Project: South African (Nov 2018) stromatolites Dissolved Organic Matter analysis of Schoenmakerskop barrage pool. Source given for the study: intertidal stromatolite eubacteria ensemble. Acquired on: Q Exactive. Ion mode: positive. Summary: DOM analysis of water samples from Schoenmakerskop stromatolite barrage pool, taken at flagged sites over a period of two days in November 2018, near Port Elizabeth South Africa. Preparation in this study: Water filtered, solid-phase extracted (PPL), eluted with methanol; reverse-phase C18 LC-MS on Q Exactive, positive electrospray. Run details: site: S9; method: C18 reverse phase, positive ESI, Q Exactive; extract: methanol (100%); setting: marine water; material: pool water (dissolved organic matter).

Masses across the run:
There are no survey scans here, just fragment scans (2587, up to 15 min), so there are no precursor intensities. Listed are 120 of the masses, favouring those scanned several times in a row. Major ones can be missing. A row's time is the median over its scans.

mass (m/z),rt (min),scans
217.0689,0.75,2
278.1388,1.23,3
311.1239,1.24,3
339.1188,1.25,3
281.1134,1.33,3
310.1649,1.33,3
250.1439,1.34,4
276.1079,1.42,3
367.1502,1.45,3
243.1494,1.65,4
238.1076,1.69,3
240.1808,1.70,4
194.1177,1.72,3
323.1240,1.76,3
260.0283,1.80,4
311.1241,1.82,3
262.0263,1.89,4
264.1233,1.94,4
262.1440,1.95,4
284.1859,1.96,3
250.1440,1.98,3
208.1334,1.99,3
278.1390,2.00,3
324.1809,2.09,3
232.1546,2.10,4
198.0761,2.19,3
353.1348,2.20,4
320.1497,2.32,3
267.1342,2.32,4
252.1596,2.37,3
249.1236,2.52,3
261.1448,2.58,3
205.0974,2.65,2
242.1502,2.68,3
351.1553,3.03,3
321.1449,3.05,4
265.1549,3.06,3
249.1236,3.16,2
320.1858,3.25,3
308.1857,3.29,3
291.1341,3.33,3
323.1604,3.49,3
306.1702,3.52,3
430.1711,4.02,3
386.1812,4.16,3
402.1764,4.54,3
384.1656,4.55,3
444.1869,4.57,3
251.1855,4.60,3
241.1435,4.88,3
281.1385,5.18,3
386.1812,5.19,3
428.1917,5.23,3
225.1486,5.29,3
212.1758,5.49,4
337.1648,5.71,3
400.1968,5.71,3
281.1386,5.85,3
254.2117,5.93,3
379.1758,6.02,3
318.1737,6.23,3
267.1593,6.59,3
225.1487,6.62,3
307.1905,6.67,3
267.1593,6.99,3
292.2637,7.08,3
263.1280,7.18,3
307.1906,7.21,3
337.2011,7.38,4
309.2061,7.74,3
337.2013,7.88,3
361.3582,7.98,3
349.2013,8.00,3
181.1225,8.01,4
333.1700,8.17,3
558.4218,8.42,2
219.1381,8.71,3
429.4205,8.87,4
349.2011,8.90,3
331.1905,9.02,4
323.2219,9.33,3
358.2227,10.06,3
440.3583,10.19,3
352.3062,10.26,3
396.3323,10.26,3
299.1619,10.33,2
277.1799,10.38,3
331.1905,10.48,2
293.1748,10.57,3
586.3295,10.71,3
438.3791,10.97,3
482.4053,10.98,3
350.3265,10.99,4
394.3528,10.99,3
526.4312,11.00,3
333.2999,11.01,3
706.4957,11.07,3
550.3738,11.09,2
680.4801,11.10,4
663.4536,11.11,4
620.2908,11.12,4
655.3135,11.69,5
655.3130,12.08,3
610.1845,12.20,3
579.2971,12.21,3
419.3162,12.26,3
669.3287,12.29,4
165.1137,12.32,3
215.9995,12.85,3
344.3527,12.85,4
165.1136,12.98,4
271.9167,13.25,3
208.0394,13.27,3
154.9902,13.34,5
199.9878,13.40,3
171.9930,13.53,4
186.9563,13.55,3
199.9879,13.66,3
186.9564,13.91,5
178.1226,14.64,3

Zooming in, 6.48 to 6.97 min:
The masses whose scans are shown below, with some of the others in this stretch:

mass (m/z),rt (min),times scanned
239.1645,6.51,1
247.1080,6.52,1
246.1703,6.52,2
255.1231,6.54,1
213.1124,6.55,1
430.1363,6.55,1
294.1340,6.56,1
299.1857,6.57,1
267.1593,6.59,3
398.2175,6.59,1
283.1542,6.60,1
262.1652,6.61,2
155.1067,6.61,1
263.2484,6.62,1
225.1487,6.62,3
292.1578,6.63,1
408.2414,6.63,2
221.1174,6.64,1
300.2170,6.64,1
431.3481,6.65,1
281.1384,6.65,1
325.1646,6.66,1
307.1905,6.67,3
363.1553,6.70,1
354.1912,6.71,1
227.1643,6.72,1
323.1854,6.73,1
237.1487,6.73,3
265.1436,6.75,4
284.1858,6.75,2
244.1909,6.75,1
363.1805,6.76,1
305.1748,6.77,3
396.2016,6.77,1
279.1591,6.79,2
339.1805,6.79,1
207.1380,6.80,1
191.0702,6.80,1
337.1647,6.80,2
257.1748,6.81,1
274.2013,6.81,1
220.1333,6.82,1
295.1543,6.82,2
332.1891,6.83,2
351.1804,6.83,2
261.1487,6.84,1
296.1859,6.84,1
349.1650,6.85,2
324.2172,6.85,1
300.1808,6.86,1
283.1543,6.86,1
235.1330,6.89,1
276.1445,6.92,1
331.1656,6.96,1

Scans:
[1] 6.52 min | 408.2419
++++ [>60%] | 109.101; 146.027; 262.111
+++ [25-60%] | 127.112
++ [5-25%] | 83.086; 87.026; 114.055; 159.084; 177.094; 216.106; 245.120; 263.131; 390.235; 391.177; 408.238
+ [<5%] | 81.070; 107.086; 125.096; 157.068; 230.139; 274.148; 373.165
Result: C19H38NO6S+; most likely C19H37NO6S as [M+H]+. No structure assigned. Estimated probability 0.82.
Peaks:
  m/z 83.086 C6H11+
  m/z 87.026 C4H7S+
  m/z 109.101 C8H13+
  m/z 114.055 C5H8NO2+
  m/z 125.096 C8H13O+
  m/z 127.112 C8H15O+
  m/z 146.027 C5H8NO2S+
  m/z 159.084 C8H15OS+
  m/z 177.094 C8H17O2S+
  m/z 216.106 C10H18NO2S+
  m/z 245.120 C12H21O3S+
  m/z 262.111 C11H20NO4S+
  m/z 263.131 C12H23O4S+
  m/z 274.148 C13H24NO3S+
  m/z 408.238 precursor

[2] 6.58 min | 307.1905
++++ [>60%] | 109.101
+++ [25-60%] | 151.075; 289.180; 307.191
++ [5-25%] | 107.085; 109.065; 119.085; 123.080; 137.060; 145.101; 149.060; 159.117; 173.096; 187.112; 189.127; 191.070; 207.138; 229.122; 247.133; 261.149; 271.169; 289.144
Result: Ion formula C18H27O4+; adduct and structure open. Estimated probability 0.99.
Peaks:
  m/z 107.085 C8H11+
  m/z 109.065 C7H9O+
  m/z 109.101 C8H13+
  m/z 119.085 C9H11+
  m/z 123.080 C8H11O+
  m/z 137.060 C8H9O2+
  m/z 145.101 C11H13+
  m/z 149.060 C9H9O2+
  m/z 151.075 C9H11O2+
  m/z 159.117 C12H15+
  m/z 173.096 C12H13O+
  m/z 187.112 C13H15O+
  m/z 189.127 C13H17O+
  m/z 191.070 C11H11O3+
  m/z 207.138 C13H19O2+
  m/z 229.122 C15H17O2+
  m/z 247.133 C15H19O3+ (C3H8O lost)
  m/z 261.149 C16H21O3+ (C2H6O lost)
  m/z 271.169 C18H23O2+ (2 H2O lost)
  m/z 289.180 C18H25O3+ (H2O lost)
  m/z 307.191 precursor

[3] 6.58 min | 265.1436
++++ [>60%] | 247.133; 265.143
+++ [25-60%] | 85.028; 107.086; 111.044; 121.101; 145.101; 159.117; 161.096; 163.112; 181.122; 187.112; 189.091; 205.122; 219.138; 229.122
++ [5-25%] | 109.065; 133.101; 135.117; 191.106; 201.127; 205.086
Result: Ion formula C15H21O4+; adduct and structure open. Estimated probability 1.00.
Peaks:
  m/z 85.028 C4H5O2+
  m/z 107.086 C8H11+
  m/z 109.065 C7H9O+
  m/z 111.044 C6H7O2+
  m/z 121.101 C9H13+
  m/z 133.101 C10H13+
  m/z 135.117 C10H15+
  m/z 145.101 C11H13+
  m/z 159.117 C12H15+
  m/z 161.096 C11H13O+
  m/z 163.112 C11H15O+
  m/z 181.122 C11H17O2+ (C4H4O2 lost)
  m/z 187.112 C13H15O+ (C2H6O3 lost)
  m/z 189.091 C12H13O2+ (C3H8O2 lost)
  m/z 191.106 C12H15O2+ (C3H6O2 lost)
  m/z 201.127 C14H17O+ (CH2O2 + H2O lost)
  m/z 205.086 C12H13O3+ (C3H8O lost)
  m/z 205.122 C13H17O2+ (C2H4O2 lost)
  m/z 219.138 C14H19O2+ (CH2O2 lost)
  m/z 229.122 C15H17O2+ (2 H2O lost)
  m/z 247.133 C15H19O3+ (H2O lost)
  m/z 265.143 precursor

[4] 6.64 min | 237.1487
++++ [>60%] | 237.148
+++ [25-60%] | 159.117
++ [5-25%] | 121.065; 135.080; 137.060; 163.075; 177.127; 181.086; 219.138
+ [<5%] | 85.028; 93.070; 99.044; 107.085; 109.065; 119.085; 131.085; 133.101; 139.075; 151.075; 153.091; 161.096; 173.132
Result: C14H21O3+; most likely C14H20O3 as [M+H]+. No structure assigned. Estimated probability 0.90.
Peaks:
  m/z 85.028 C4H5O2+
  m/z 93.070 C7H9+
  m/z 99.044 C5H7O2+
  m/z 107.085 C8H11+
  m/z 109.065 C7H9O+
  m/z 119.085 C9H11+
  m/z 121.065 C8H9O+
  m/z 131.085 C10H11+
  m/z 133.101 C10H13+
  m/z 135.080 C9H11O+
  m/z 137.060 C8H9O2+
  m/z 139.075 C8H11O2+ (C6H10O lost)
  m/z 151.075 C9H11O2+ (C5H10O lost)
  m/z 153.091 C9H13O2+ (C5H8O lost)
  m/z 159.117 C12H15+ (C2H6O3 lost)
  m/z 161.096 C11H13O+ (C3H8O2 lost)
  m/z 163.075 C10H11O2+ (C4H10O lost)
  m/z 173.132 C13H17+ (CH2O2 + H2O lost)
  m/z 177.127 C12H17O+ (C2H4O2 lost)
  m/z 181.086 C10H13O3+ (C4H8 lost)
  m/z 219.138 C14H19O2+ (H2O lost)
  m/z 237.148 precursor

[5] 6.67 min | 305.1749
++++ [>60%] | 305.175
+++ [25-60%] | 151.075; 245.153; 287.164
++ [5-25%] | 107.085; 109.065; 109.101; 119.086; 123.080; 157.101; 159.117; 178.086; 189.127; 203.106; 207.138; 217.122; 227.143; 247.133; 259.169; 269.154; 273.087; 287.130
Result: Ion formula C18H25O4+; adduct and structure open. Estimated probability 1.00.
Peaks:
  m/z 107.085 C8H11+
  m/z 109.065 C7H9O+
  m/z 109.101 C8H13+
  m/z 119.086 C9H11+
  m/z 123.080 C8H11O+
  m/z 151.075 C9H11O2+
  m/z 157.101 C12H13+
  m/z 159.117 C12H15+
  m/z 189.127 C13H17O+
  m/z 203.106 C13H15O2+
  m/z 207.138 C13H19O2+ (C5H6O2 lost)
  m/z 217.122 C14H17O2+ (C4H8O2 lost)
  m/z 227.143 C16H19O+ (C2H6O3 lost)
  m/z 245.153 C16H21O2+ (C2H4O2 lost)
  m/z 247.133 C15H19O3+ (C3H6O lost)
  m/z 259.169 C17H23O2+ (CH2O2 lost)
  m/z 269.154 C18H21O2+ (2 H2O lost)
  m/z 287.164 C18H23O3+ (H2O lost)
  m/z 305.175 precursor

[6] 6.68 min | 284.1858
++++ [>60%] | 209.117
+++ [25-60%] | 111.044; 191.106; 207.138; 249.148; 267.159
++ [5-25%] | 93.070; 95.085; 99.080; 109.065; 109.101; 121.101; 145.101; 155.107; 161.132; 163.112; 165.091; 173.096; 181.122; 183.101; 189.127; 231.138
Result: C15H26NO4+; most likely C15H22O4 as [M+NH4]+. No structure assigned. Estimated probability 1.00.
Peaks:
  m/z 93.070 C7H9+
  m/z 95.085 C7H11+
  m/z 99.080 C6H11O+
  m/z 109.065 C7H9O+
  m/z 109.101 C8H13+
  m/z 111.044 C6H7O2+
  m/z 121.101 C9H13+
  m/z 145.101 C11H13+
  m/z 155.107 C9H15O2+
  m/z 161.132 C12H17+
  m/z 163.112 C11H15O+
  m/z 165.091 C10H13O2+
  m/z 173.096 C12H13O+
  m/z 181.122 C11H17O2+
  m/z 183.101 C10H15O3+
  m/z 189.127 C13H17O+
  m/z 191.106 C12H15O2+
  m/z 207.138 C13H19O2+ (C2H7NO2 lost)
  m/z 209.117 C12H17O3+ (C3H9NO lost)
  m/z 231.138 C15H19O2+ (2 H2O + NH3 lost)
  m/z 249.148 C15H21O3+ (H2O + NH3 lost)
  m/z 267.159 C15H23O4+ (NH3 lost)

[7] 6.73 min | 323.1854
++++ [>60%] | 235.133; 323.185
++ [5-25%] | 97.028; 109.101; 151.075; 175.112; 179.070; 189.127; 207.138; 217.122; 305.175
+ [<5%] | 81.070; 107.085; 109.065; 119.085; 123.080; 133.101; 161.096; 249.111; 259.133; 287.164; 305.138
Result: Ion formula C18H27O5+; adduct and structure open. Estimated probability 1.00.
Peaks:
  m/z 97.028 C5H5O2+
  m/z 109.101 C8H13+
  m/z 119.085 C9H11+
  m/z 151.075 C9H11O2+
  m/z 161.096 C11H13O+
  m/z 175.112 C12H15O+
  m/z 179.070 C10H11O3+
  m/z 189.127 C13H17O+
  m/z 207.138 C13H19O2+
  m/z 217.122 C14H17O2+
  m/z 235.133 C14H19O3+ (C4H8O2 lost)
  m/z 287.164 C18H23O3+ (2 H2O lost)
  m/z 305.175 C18H25O4+ (H2O lost)
  m/z 323.185 precursor

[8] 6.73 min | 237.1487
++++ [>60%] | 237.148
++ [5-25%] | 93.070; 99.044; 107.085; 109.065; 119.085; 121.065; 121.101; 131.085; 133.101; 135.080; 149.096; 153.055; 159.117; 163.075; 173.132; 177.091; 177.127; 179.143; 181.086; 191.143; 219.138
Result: Ion formula C14H21O3+; adduct and structure open. Estimated probability 1.00.
Peaks:
  m/z 93.070 C7H9+
  m/z 99.044 C5H7O2+
  m/z 107.085 C8H11+
  m/z 109.065 C7H9O+
  m/z 119.085 C9H11+
  m/z 121.065 C8H9O+
  m/z 121.101 C9H13+
  m/z 131.085 C10H11+
  m/z 133.101 C10H13+
  m/z 135.080 C9H11O+
  m/z 149.096 C10H13O+ (C4H8O2 lost)
  m/z 153.055 C8H9O3+ (C6H12 lost)
  m/z 159.117 C12H15+ (C2H6O3 lost)
  m/z 163.075 C10H11O2+ (C4H10O lost)
  m/z 173.132 C13H17+ (CH2O2 + H2O lost)
  m/z 177.091 C11H13O2+ (C3H8O lost)
  m/z 177.127 C12H17O+ (C2H4O2 lost)
  m/z 179.143 C12H19O+ (C2H2O2 lost)
  m/z 181.086 C10H13O3+ (C4H8 lost)
  m/z 191.143 C13H19O+ (CH2O2 lost)
  m/z 219.138 C14H19O2+ (H2O lost)
  m/z 237.148 precursor

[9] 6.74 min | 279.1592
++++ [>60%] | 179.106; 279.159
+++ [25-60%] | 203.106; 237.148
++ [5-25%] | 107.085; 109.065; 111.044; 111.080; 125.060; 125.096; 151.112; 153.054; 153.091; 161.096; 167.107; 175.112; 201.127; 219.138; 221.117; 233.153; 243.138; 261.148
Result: Ion formula C16H23O4+; adduct and structure open. Estimated probability 1.00.
Peaks:
  m/z 107.085 C8H11+
  m/z 109.065 C7H9O+
  m/z 111.044 C6H7O2+
  m/z 111.080 C7H11O+
  m/z 125.060 C7H9O2+
  m/z 125.096 C8H13O+
  m/z 151.112 C10H15O+
  m/z 153.054 C8H9O3+
  m/z 153.091 C9H13O2+
  m/z 161.096 C11H13O+
  m/z 167.107 C10H15O2+
  m/z 175.112 C12H15O+
  m/z 179.106 C11H15O2+
  m/z 201.127 C14H17O+ (C2H6O3 lost)
  m/z 203.106 C13H15O2+ (C3H8O2 lost)
  m/z 219.138 C14H19O2+ (C2H4O2 lost)
  m/z 221.117 C13H17O3+ (C3H6O lost)
  m/z 233.153 C15H21O2+ (CH2O2 lost)
  m/z 237.148 C14H21O3+ (C2H2O lost)
  m/z 243.138 C16H19O2+ (2 H2O lost)
  m/z 261.148 C16H21O3+ (H2O lost)
  m/z 279.159 precursor

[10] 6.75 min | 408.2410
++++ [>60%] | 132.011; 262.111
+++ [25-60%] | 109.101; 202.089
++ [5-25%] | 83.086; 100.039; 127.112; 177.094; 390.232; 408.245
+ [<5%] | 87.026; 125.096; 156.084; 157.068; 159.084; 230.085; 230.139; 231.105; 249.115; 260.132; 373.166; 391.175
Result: C19H38NO6S+; most likely C19H37NO6S as [M+H]+. No structure assigned. Estimated probability 0.84.
Peaks:
  m/z 83.086 C6H11+
  m/z 87.026 C4H7S+
  m/z 100.039 C4H6NO2+
  m/z 109.101 C8H13+
  m/z 127.112 C8H15O+
  m/z 132.011 C4H6NO2S+
  m/z 156.084 C8H14NS+
  m/z 159.084 C8H15OS+
  m/z 177.094 C8H17O2S+
  m/z 202.089 C9H16NO2S+
  m/z 231.105 C11H19O3S+
  m/z 249.115 C11H21O4S+
  m/z 262.111 C11H20NO4S+
  m/z 408.245 precursor

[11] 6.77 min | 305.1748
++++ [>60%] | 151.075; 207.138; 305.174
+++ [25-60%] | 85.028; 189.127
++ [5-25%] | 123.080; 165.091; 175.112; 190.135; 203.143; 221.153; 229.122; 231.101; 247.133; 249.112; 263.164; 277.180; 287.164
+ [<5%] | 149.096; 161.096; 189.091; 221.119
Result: Ion formula C18H25O4+; adduct and structure open. Estimated probability 0.99.
Peaks:
  m/z 85.028 C4H5O2+
  m/z 123.080 C8H11O+
  m/z 149.096 C10H13O+
  m/z 151.075 C9H11O2+
  m/z 161.096 C11H13O+
  m/z 165.091 C10H13O2+
  m/z 175.112 C12H15O+
  m/z 189.091 C12H13O2+
  m/z 189.127 C13H17O+
  m/z 190.135 C13H18O+•
  m/z 203.143 C14H19O+
  m/z 207.138 C13H19O2+ (C5H6O2 lost)
  m/z 221.153 C14H21O2+ (C4H4O2 lost)
  m/z 229.122 C15H17O2+ (C3H8O2 lost)
  m/z 231.101 C14H15O3+ (C4H10O lost)
  m/z 247.133 C15H19O3+ (C3H6O lost)
  m/z 249.112 C14H17O4+ (C4H8 lost)
  m/z 263.164 C16H23O3+ (C2H2O lost)
  m/z 277.180 C17H25O3+ (CO lost)
  m/z 287.164 C18H23O3+ (H2O lost)
  m/z 305.174 precursor

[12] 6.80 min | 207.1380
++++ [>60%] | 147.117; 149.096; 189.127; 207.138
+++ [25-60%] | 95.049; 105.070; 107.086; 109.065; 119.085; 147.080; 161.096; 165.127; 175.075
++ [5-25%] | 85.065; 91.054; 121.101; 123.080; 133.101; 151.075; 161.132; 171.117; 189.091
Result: Ion formula C13H19O2+; adduct and structure open. Estimated probability 1.00.
Peaks:
  m/z 85.065 C5H9O+
  m/z 91.054 C7H7+
  m/z 95.049 C6H7O+
  m/z 105.070 C8H9+
  m/z 107.086 C8H11+
  m/z 109.065 C7H9O+ (C6H10O lost)
  m/z 119.085 C9H11+ (C4H8O2 lost)
  m/z 121.101 C9H13+ (C4H6O2 lost)
  m/z 123.080 C8H11O+ (C5H8O lost)
  m/z 133.101 C10H13+ (C3H6O2 lost)
  m/z 147.080 C10H11O+ (C3H8O lost)
  m/z 147.117 C11H15+ (C2H4O2 lost)
  m/z 149.096 C10H13O+ (C3H6O lost)
  m/z 151.075 C9H11O2+ (C4H8 lost)
  m/z 161.096 C11H13O+ (C2H6O lost)
  m/z 161.132 C12H17+ (CH2O2 lost)
  m/z 165.127 C11H17O+ (C2H2O lost)
  m/z 171.117 C13H15+ (2 H2O lost)
  m/z 189.127 C13H17O+ (H2O lost)
  m/z 207.138 precursor

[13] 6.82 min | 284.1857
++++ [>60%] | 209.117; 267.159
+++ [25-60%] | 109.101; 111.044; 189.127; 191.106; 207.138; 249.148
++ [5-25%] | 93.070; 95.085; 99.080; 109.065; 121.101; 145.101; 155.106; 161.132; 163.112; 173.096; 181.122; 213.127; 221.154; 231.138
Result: C15H26NO4+; most likely C15H22O4 as [M+NH4]+. No structure assigned. Estimated probability 1.00.
Peaks:
  m/z 93.070 C7H9+
  m/z 95.085 C7H11+
  m/z 99.080 C6H11O+
  m/z 109.065 C7H9O+
  m/z 109.101 C8H13+
  m/z 111.044 C6H7O2+
  m/z 121.101 C9H13+
  m/z 145.101 C11H13+
  m/z 155.106 C9H15O2+
  m/z 161.132 C12H17+
  m/z 163.112 C11H15O+
  m/z 173.096 C12H13O+
  m/z 181.122 C11H17O2+
  m/z 189.127 C13H17O+
  m/z 191.106 C12H15O2+
  m/z 207.138 C13H19O2+ (C2H7NO2 lost)
  m/z 209.117 C12H17O3+ (C3H9NO lost)
  m/z 213.127 C15H17O+
  m/z 221.154 C14H21O2+ (CH5NO2 lost)
  m/z 231.138 C15H19O2+ (2 H2O + NH3 lost)
  m/z 249.148 C15H21O3+ (H2O + NH3 lost)
  m/z 267.159 C15H23O4+ (NH3 lost)

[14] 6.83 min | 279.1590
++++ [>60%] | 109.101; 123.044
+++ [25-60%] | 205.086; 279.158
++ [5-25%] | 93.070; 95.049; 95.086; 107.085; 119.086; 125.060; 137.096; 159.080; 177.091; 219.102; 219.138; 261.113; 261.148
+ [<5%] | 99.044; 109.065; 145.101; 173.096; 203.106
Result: Ion formula C16H23O4+; adduct and structure open. Estimated probability 0.99.
Peaks:
  m/z 93.070 C7H9+
  m/z 95.049 C6H7O+
  m/z 95.086 C7H11+
  m/z 99.044 C5H7O2+
  m/z 107.085 C8H11+
  m/z 109.065 C7H9O+
  m/z 109.101 C8H13+
  m/z 119.086 C9H11+
  m/z 123.044 C7H7O2+
  m/z 125.060 C7H9O2+
  m/z 137.096 C9H13O+
  m/z 145.101 C11H13+
  m/z 159.080 C11H11O+
  m/z 173.096 C12H13O+
  m/z 177.091 C11H13O2+
  m/z 203.106 C13H15O2+ (C3H8O2 lost)
  m/z 205.086 C12H13O3+ (C4H10O lost)
  m/z 219.102 C13H15O3+ (C3H8O lost)
  m/z 219.138 C14H19O2+ (C2H4O2 lost)
  m/z 261.148 C16H21O3+ (H2O lost)
  m/z 279.158 precursor

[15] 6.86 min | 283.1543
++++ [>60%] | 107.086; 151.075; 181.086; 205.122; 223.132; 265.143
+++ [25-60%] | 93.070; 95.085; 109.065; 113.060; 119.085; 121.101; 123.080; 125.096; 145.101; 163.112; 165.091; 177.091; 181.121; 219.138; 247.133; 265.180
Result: Ion formula C15H23O5+; adduct and structure open. Estimated probability 1.00.
Peaks:
  m/z 93.070 C7H9+
  m/z 95.085 C7H11+
  m/z 107.086 C8H11+
  m/z 109.065 C7H9O+
  m/z 113.060 C6H9O2+
  m/z 119.085 C9H11+
  m/z 121.101 C9H13+
  m/z 123.080 C8H11O+
  m/z 125.096 C8H13O+
  m/z 145.101 C11H13+
  m/z 151.075 C9H11O2+
  m/z 163.112 C11H15O+
  m/z 165.091 C10H13O2+
  m/z 177.091 C11H13O2+
  m/z 181.086 C10H13O3+
  m/z 205.122 C13H17O2+ (C2H6O3 lost)
  m/z 219.138 C14H19O2+ (CH2O2 + H2O lost)
  m/z 223.132 C13H19O3+ (C2H4O2 lost)
  m/z 247.133 C15H19O3+ (2 H2O lost)
  m/z 265.143 C15H21O4+ (H2O lost)

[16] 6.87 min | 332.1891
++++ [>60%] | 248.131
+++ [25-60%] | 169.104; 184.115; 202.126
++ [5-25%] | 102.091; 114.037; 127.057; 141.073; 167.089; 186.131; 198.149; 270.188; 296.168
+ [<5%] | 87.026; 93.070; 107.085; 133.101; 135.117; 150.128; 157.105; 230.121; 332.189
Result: C16H30NO4S+; most likely C16H29NO4S as [M+H]+. No structure assigned. Estimated probability 0.91.
Peaks:
  m/z 102.091 C5H12NO+
  m/z 114.037 C5H8NS+
  m/z 127.057 C7H11S+
  m/z 141.073 C8H13S+
  m/z 167.089 C10H15S+
  m/z 169.104 C10H17S+
  m/z 184.115 C10H18NS+
  m/z 186.131 C10H20NS+
  m/z 198.149 C11H20NO2+
  m/z 202.126 C10H20NOS+
  m/z 248.131 C11H22NO3S+ (C5H8O lost)
  m/z 270.188 C15H28NOS+ (CH2O3 lost)
  m/z 296.168 C16H26NO2S+ (2 H2O lost)
  m/z 332.189 precursor

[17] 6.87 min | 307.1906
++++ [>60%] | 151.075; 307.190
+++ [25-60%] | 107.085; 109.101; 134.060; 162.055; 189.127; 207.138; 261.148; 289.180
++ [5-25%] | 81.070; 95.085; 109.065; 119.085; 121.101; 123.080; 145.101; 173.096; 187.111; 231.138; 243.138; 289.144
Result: Ion formula C18H27O4+; adduct and structure open. Estimated probability 1.00.
Peaks:
  m/z 81.070 C6H9+
  m/z 95.085 C7H11+
  m/z 107.085 C8H11+
  m/z 109.065 C7H9O+
  m/z 109.101 C8H13+
  m/z 119.085 C9H11+
  m/z 121.101 C9H13+
  m/z 123.080 C8H11O+
  m/z 145.101 C11H13+
  m/z 151.075 C9H11O2+
  m/z 173.096 C12H13O+
  m/z 187.111 C13H15O+
  m/z 189.127 C13H17O+
  m/z 207.138 C13H19O2+
  m/z 231.138 C15H19O2+ (C3H8O2 lost)
  m/z 243.138 C16H19O2+
  m/z 261.148 C16H21O3+ (C2H6O lost)
  m/z 289.180 C18H25O3+ (H2O lost)
  m/z 307.190 precursor

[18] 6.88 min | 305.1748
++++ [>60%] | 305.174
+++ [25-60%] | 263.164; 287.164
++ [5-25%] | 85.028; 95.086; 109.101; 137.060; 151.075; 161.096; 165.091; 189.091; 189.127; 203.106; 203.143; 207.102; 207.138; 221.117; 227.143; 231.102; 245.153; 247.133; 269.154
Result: Ion formula C18H25O4+; adduct and structure open. Estimated probability 1.00.
Peaks:
  m/z 85.028 C4H5O2+
  m/z 95.086 C7H11+
  m/z 109.101 C8H13+
  m/z 137.060 C8H9O2+
  m/z 151.075 C9H11O2+
  m/z 161.096 C11H13O+
  m/z 165.091 C10H13O2+
  m/z 189.091 C12H13O2+
  m/z 189.127 C13H17O+
  m/z 203.106 C13H15O2+
  m/z 203.143 C14H19O+
  m/z 207.102 C12H15O3+ (C6H10O lost)
  m/z 207.138 C13H19O2+ (C5H6O2 lost)
  m/z 221.117 C13H17O3+ (C5H8O lost)
  m/z 227.143 C16H19O+ (C2H6O3 lost)
  m/z 231.102 C14H15O3+ (C4H10O lost)
  m/z 245.153 C16H21O2+ (C2H4O2 lost)
  m/z 247.133 C15H19O3+ (C3H6O lost)
  m/z 263.164 C16H23O3+ (C2H2O lost)
  m/z 269.154 C18H21O2+ (2 H2O lost)
  m/z 287.164 C18H23O3+ (H2O lost)
  m/z 305.174 precursor

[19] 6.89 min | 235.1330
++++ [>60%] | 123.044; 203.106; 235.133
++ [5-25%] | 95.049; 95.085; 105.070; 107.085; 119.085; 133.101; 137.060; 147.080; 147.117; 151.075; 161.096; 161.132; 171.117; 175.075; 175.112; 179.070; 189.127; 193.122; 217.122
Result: Ion formula C14H19O3+; adduct and structure open. Estimated probability 1.00.
Peaks:
  m/z 95.049 C6H7O+
  m/z 95.085 C7H11+
  m/z 105.070 C8H9+
  m/z 107.085 C8H11+
  m/z 119.085 C9H11+
  m/z 123.044 C7H7O2+
  m/z 133.101 C10H13+
  m/z 137.060 C8H9O2+ (C6H10O lost)
  m/z 147.080 C10H11O+ (C4H8O2 lost)
  m/z 147.117 C11H15+ (C3H4O3 lost)
  m/z 151.075 C9H11O2+ (C5H8O lost)
  m/z 161.096 C11H13O+ (C3H6O2 lost)
  m/z 161.132 C12H17+ (C2H2O3 lost)
  m/z 171.117 C13H15+ (CH2O2 + H2O lost)
  m/z 175.075 C11H11O2+ (C3H8O lost)
  m/z 175.112 C12H15O+ (C2H4O2 lost)
  m/z 179.070 C10H11O3+ (C4H8 lost)
  m/z 189.127 C13H17O+ (CH2O2 lost)
  m/z 193.122 C12H17O2+ (C2H2O lost)
  m/z 203.106 C13H15O2+ (CH4O lost)
  m/z 217.122 C14H17O2+ (H2O lost)
  m/z 235.133 precursor

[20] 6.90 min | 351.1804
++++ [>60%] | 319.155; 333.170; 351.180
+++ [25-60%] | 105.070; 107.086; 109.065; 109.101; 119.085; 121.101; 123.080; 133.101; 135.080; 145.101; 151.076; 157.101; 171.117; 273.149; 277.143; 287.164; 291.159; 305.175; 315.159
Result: Ion formula C19H27O6+; adduct and structure open. Estimated probability 1.00.
Peaks:
  m/z 105.070 C8H9+
  m/z 107.086 C8H11+
  m/z 109.065 C7H9O+
  m/z 109.101 C8H13+
  m/z 119.085 C9H11+
  m/z 121.101 C9H13+
  m/z 123.080 C8H11O+
  m/z 133.101 C10H13+
  m/z 135.080 C9H11O+
  m/z 145.101 C11H13+
  m/z 151.076 C9H11O2+
  m/z 157.101 C12H13+
  m/z 171.117 C13H15+
  m/z 273.149 C17H21O3+ (C2H6O3 lost)
  m/z 277.143 C16H21O4+ (C3H6O2 lost)
  m/z 287.164 C18H23O3+ (CH2O2 + H2O lost)
  m/z 291.159 C17H23O4+ (C2H4O2 lost)
  m/z 305.175 C18H25O4+ (CH2O2 lost)
  m/z 315.159 C19H23O4+ (2 H2O lost)
  m/z 319.155 C18H23O5+ (CH4O lost)
  m/z 333.170 C19H25O5+ (H2O lost)
  m/z 351.180 precursor

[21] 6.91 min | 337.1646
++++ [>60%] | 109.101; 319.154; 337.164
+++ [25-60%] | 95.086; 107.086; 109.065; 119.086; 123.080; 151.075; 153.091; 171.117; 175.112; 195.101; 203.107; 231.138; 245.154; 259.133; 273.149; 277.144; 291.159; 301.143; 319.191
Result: Ion formula C18H25O6+; adduct and structure open. Estimated probability 1.00.
Peaks:
  m/z 95.086 C7H11+
  m/z 107.086 C8H11+
  m/z 109.065 C7H9O+
  m/z 109.101 C8H13+
  m/z 119.086 C9H11+
  m/z 123.080 C8H11O+
  m/z 151.075 C9H11O2+
  m/z 153.091 C9H13O2+
  m/z 171.117 C13H15+
  m/z 175.112 C12H15O+
  m/z 195.101 C11H15O3+
  m/z 203.107 C13H15O2+
  m/z 231.138 C15H19O2+
  m/z 245.154 C16H21O2+ (C2H4O4 lost)
  m/z 259.133 C16H19O3+ (C2H6O3 lost)
  m/z 273.149 C17H21O3+ (CH2O2 + H2O lost)
  m/z 277.144 C16H21O4+ (C2H4O2 lost)
  m/z 291.159 C17H23O4+ (CH2O2 lost)
  m/z 301.143 C18H21O4+ (2 H2O lost)
  m/z 319.154 C18H23O5+ (H2O lost)
  m/z 337.164 precursor

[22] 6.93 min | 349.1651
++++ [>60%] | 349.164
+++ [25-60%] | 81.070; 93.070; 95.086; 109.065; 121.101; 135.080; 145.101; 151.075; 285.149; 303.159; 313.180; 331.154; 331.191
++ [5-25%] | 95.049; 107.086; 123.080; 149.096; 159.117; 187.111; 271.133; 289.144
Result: C19H25O6+; most likely C19H24O6 as [M+H]+. No structure assigned. Estimated probability 0.81.
Peaks:
  m/z 81.070 C6H9+
  m/z 93.070 C7H9+
  m/z 95.049 C6H7O+
  m/z 95.086 C7H11+
  m/z 107.086 C8H11+
  m/z 109.065 C7H9O+
  m/z 121.101 C9H13+
  m/z 123.080 C8H11O+
  m/z 135.080 C9H11O+
  m/z 145.101 C11H13+
  m/z 149.096 C10H13O+
  m/z 151.075 C9H11O2+
  m/z 159.117 C12H15+
  m/z 187.111 C13H15O+
  m/z 271.133 C17H19O3+ (C2H6O3 lost)
  m/z 285.149 C18H21O3+ (CH2O2 + H2O lost)
  m/z 289.144 C17H21O4+ (C2H4O2 lost)
  m/z 303.159 C18H23O4+ (CH2O2 lost)
  m/z 331.154 C19H23O5+ (H2O lost)
  m/z 349.164 precursor

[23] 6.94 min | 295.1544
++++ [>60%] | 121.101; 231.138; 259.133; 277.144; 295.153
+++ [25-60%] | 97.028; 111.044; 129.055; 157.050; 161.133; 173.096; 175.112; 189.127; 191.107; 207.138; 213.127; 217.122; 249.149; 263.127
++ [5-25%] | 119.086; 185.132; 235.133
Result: C16H23O5+; most likely C16H22O5 as [M+H]+. No structure assigned. Estimated probability 0.95.
Peaks:
  m/z 97.028 C5H5O2+
  m/z 111.044 C6H7O2+
  m/z 119.086 C9H11+
  m/z 121.101 C9H13+
  m/z 129.055 C6H9O3+
  m/z 157.050 C7H9O4+
  m/z 161.133 C12H17+
  m/z 173.096 C12H13O+
  m/z 175.112 C12H15O+
  m/z 185.132 C14H17+
  m/z 189.127 C13H17O+
  m/z 191.107 C12H15O2+
  m/z 207.138 C13H19O2+ (C3H4O3 lost)
  m/z 213.127 C15H17O+
  m/z 217.122 C14H17O2+ (C2H6O3 lost)
  m/z 231.138 C15H19O2+ (CH2O2 + H2O lost)
  m/z 235.133 C14H19O3+ (C2H4O2 lost)
  m/z 249.149 C15H21O3+ (CH2O2 lost)
  m/z 259.133 C16H19O3+ (2 H2O lost)
  m/z 263.127 C15H19O4+ (CH4O lost)
  m/z 277.144 C16H21O4+ (H2O lost)
  m/z 295.153 precursor

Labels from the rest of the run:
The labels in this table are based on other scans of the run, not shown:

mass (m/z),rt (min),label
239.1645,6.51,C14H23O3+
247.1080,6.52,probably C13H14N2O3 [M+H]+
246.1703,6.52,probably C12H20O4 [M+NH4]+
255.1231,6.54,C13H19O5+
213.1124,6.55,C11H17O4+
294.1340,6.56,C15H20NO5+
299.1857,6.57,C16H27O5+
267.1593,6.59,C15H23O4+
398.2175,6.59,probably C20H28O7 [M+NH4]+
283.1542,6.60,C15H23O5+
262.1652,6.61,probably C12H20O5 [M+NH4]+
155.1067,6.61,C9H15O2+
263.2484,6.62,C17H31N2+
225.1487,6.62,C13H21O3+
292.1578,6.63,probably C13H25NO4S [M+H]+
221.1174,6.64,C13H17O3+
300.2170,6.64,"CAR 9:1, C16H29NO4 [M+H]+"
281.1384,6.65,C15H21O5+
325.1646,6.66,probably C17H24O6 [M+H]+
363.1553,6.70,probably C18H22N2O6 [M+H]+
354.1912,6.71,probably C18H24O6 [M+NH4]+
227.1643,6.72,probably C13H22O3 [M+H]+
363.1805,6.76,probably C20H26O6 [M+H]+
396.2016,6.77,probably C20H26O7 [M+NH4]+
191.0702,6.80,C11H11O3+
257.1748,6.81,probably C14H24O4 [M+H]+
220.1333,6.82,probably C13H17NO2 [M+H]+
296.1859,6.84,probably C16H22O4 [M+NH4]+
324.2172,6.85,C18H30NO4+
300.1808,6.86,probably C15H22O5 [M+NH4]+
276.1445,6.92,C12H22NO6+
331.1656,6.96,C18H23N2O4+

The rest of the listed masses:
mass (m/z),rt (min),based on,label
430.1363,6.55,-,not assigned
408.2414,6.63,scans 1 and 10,probably C19H37NO6S [M+H]+
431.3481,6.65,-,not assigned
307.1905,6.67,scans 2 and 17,C18H27O4+
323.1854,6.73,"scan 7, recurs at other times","C18H27O5+ (perhaps background, or a peak's tail)"
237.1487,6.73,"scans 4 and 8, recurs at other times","probably C14H20O3 [M+H]+ (perhaps background, or a peak's tail)"
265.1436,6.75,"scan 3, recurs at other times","C15H21O4+ (perhaps background, or a peak's tail)"
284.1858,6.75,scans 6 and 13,probably C15H22O4 [M+NH4]+
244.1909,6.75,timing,probably [M+NH4]+ of the molecule that gives 227.1643 (C13H22O3)
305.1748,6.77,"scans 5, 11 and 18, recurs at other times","C18H25O4+ (perhaps background, or a peak's tail)"
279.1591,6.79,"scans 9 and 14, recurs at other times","C16H23O4+ (perhaps background, or a peak's tail)"
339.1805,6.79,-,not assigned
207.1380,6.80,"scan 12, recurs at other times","C13H19O2+ (perhaps background, or a peak's tail)"
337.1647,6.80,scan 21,C18H25O6+
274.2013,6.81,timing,probably [M+NH4]+ of the molecule that gives 257.1748 (C14H24O4)
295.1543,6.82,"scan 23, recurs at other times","probably C16H22O5 [M+H]+ (perhaps background, or a peak's tail)"
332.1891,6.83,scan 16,probably C16H29NO4S [M+H]+
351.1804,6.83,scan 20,C19H27O6+
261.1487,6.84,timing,probably [M+H-H2O]+ of the molecule that gives 296.1859 (C16H22O4)
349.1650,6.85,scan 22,probably C19H24O6 [M+H]+
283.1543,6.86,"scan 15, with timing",probably [M+H]+ of the molecule that gives 300.1808 (C15H22O5)
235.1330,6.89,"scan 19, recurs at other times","C14H19O3+ (perhaps background, or a peak's tail)"

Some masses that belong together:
- At 6.72 min, 2 masses probably come from one molecule, C13H22O3: 227.1643 [M+H]+ and 244.1909 [M+NH4]+.
- At 6.81 min, 2 masses probably come from one molecule, C14H24O4: 257.1748 [M+H]+ and 274.2013 [M+NH4]+.
- At 6.84 min, 2 masses probably come from one molecule, C16H22O4: 296.1859 [M+NH4]+ and 261.1487 [M+H-H2O]+.
- At 6.86 min, 2 masses probably come from one molecule, C15H22O5: 300.1808 [M+NH4]+ and 283.1543 [M+H]+.